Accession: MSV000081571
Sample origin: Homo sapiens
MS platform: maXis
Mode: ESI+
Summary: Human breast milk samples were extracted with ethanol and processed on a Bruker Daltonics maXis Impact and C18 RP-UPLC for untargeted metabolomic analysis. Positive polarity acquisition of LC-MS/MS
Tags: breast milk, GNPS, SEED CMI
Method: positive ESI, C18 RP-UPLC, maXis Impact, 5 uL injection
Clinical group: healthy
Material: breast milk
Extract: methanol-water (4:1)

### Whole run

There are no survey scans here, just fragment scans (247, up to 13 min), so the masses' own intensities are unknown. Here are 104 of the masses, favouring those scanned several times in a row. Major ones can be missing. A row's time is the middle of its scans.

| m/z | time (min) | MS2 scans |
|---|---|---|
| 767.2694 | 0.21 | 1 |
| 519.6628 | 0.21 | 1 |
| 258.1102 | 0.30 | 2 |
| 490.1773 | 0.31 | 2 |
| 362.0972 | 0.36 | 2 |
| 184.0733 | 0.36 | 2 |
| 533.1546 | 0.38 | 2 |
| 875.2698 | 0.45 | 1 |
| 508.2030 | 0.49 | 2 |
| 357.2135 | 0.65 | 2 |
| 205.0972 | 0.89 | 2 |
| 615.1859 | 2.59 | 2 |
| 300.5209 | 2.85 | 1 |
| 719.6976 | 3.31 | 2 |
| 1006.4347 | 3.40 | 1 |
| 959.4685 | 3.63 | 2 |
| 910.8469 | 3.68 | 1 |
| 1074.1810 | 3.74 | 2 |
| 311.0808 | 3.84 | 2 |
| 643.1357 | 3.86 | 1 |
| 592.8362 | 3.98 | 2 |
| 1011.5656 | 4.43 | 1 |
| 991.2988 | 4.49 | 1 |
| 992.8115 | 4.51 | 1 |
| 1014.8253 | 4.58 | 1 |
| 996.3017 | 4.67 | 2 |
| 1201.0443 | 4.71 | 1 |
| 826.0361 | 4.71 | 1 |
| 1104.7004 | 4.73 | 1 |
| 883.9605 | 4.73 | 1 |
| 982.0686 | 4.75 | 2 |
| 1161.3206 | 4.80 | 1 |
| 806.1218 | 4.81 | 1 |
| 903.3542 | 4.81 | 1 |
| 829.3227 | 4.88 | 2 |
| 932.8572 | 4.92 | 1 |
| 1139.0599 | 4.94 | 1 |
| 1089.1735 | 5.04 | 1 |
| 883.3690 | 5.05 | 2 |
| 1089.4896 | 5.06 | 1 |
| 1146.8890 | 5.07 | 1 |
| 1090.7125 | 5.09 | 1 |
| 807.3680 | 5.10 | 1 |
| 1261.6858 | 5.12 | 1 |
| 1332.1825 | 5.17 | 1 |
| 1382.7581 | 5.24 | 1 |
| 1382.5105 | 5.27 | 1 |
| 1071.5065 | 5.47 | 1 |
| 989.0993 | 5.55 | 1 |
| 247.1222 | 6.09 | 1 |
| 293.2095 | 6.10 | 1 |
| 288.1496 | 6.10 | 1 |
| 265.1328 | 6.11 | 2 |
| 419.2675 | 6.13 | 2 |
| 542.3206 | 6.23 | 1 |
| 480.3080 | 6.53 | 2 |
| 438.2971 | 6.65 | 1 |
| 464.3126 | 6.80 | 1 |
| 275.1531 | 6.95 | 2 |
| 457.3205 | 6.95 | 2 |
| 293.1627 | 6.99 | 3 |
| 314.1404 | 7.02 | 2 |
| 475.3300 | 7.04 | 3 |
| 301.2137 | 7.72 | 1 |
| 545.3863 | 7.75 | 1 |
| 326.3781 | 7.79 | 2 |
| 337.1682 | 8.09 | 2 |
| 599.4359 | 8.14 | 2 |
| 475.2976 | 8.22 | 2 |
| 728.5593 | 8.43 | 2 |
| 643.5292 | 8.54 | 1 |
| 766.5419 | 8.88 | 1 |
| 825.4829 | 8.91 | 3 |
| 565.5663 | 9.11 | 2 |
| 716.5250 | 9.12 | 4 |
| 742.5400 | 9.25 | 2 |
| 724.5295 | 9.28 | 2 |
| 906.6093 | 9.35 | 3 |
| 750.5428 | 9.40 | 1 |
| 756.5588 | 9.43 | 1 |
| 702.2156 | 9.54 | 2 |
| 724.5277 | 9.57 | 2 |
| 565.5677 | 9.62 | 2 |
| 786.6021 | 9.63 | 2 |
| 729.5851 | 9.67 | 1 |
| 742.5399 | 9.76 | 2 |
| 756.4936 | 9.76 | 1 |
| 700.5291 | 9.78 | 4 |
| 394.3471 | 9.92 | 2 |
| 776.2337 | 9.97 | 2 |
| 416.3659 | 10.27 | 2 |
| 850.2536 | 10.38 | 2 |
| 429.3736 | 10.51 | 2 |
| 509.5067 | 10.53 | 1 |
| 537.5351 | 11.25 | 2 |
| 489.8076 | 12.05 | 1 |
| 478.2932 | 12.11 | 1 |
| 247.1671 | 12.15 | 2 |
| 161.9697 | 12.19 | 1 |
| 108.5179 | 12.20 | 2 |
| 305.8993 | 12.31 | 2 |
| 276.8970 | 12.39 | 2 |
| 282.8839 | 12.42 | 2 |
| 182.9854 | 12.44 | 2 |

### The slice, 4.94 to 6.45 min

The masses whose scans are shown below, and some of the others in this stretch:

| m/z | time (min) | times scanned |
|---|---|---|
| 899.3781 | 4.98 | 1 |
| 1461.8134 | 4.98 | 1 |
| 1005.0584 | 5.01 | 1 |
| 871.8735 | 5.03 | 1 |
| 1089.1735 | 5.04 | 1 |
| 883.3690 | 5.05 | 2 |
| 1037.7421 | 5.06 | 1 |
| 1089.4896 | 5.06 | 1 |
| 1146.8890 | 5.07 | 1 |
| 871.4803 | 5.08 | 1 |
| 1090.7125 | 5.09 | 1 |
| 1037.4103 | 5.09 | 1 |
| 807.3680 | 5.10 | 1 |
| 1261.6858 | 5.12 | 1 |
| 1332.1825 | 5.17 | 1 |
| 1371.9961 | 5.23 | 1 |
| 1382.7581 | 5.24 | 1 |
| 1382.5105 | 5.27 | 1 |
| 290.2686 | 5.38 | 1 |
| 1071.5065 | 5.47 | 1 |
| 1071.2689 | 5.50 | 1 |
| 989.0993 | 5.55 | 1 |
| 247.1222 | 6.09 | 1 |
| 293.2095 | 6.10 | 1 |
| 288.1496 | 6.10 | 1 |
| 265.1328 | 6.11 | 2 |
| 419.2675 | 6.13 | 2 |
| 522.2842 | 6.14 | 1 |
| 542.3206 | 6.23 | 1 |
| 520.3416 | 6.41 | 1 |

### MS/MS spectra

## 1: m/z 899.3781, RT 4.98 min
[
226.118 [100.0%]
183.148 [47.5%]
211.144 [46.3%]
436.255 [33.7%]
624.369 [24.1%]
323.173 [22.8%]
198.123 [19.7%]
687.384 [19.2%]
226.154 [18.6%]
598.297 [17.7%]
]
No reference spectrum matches. Formula: undetermined.

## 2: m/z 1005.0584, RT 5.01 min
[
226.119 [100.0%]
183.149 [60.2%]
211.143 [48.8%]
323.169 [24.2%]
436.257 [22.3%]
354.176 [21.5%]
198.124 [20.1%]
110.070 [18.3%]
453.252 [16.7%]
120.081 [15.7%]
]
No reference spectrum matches. Formula: undetermined. Small ions: 120.081 C8H10N+. Commonly read as 120.081 (phenylalanine immonium), though other structures fit.

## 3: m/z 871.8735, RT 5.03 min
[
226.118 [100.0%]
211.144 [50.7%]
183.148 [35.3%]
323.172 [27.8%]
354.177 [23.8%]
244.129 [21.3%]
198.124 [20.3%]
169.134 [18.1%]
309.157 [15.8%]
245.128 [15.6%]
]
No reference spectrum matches. Formula: undetermined. Small ions: 169.134 C9H17N2O+.

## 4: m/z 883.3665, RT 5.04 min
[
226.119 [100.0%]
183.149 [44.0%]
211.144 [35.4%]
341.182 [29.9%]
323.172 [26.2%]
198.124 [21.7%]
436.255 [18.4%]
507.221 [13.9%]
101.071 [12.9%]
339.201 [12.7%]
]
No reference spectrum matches. Formula: undetermined. Small ions: 101.071 C4H9N2O+.

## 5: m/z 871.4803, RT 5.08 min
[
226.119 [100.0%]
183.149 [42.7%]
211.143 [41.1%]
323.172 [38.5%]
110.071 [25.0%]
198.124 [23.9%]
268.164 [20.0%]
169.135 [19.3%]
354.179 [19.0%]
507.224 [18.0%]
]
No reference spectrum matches. Formula: undetermined.

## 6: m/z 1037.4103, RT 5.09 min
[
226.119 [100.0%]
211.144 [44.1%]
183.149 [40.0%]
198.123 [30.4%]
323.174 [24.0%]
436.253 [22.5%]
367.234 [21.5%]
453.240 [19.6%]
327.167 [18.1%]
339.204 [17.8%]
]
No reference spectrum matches. Formula: undetermined.

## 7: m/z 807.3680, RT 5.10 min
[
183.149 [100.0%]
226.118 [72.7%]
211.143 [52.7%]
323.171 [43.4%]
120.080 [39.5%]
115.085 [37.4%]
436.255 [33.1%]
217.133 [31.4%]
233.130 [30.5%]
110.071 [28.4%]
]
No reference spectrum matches. Formula: undetermined. Small ions: 110.071 C5H8N3+. Commonly read as 110.071 (histidine immonium), though other structures fit.

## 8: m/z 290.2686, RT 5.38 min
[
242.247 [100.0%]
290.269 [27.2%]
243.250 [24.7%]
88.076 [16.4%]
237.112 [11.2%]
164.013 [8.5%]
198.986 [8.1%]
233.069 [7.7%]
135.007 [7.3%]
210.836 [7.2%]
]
Best ion formula, uncertain: C16H36NO3+.
Peak assignments:
m/z 290.269 C16H36NO3+ precursor
m/z 242.247 C15H32NO+ (loss of CH4O2)
m/z 88.076 C4H10NO+

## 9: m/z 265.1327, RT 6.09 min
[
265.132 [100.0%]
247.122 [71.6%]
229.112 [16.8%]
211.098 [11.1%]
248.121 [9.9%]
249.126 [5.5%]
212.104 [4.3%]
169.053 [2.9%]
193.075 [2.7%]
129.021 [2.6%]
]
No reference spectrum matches. Formula: undetermined. Losses from the precursor: H2O to 247.122, 2 H2O to 229.112.

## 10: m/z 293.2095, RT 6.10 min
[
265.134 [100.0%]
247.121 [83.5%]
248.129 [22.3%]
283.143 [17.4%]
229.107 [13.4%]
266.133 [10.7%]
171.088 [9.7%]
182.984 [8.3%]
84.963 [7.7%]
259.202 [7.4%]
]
Best ion formula, uncertain: C18H29O3+. This scan alone may not settle the call. Some main peaks are unassigned, so the spectrum may be mixed.

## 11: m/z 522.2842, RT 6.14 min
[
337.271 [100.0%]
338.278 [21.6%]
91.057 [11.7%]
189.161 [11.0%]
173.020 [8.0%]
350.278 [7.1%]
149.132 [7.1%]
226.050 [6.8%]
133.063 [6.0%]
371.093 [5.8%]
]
Best ion formula, uncertain: C24H45NO9P+.

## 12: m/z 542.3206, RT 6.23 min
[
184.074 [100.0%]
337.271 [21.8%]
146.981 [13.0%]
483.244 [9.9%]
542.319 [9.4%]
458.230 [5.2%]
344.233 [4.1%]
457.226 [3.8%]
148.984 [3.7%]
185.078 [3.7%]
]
Best ion formula, uncertain: C26H50NNaO7P+. Class: Glycerophospholipids.
Peak assignments:
m/z 542.319 C26H50NNaO7P+ precursor
m/z 344.233 C16H36NNaO3P+
m/z 337.271 C19H38NaO3+
m/z 146.981 C2H5NaO4P+

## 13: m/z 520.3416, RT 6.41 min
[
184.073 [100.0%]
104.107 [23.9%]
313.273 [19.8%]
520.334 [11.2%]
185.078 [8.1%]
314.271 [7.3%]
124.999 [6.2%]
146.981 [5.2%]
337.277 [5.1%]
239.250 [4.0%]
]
A weak lead: LPC 18:2, C26H50NO7P, [M+H]+.
Peak assignments:
m/z 520.334 C26H51NO7P+ precursor
m/z 313.273 C19H37O3+
m/z 184.073 C5H15NO4P+
m/z 124.999 C2H6O4P+
m/z 104.107 C5H14NO+

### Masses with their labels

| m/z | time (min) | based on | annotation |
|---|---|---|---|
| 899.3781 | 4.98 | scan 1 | unassigned |
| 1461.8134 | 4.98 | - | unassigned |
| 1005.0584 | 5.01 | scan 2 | unassigned |
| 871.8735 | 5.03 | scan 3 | unassigned |
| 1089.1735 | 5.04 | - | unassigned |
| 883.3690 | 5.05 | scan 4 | unassigned |
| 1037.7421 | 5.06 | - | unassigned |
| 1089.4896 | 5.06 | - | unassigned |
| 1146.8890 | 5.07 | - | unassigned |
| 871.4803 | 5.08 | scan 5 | unassigned |
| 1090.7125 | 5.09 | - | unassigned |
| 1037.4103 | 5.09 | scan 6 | unassigned |
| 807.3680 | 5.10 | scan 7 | unassigned |
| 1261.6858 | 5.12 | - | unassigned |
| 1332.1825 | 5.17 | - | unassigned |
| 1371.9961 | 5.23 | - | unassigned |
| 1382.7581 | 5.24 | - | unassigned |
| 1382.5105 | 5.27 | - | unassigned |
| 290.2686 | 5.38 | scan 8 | tentatively C16H36NO3+ |
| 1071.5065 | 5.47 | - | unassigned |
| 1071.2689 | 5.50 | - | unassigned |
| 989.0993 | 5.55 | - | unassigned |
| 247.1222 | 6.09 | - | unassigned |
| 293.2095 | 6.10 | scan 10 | tentatively C18H29O3+ (the spectrum may be mixed) |
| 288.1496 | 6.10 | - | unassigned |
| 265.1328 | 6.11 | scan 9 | unassigned |
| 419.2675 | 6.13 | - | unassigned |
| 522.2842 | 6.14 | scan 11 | tentatively C24H45NO9P+ |
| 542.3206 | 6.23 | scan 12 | tentatively C26H50NNaO7P+ |
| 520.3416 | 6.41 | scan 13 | tentatively LPC 18:2, C26H50NO7P [M+H]+ |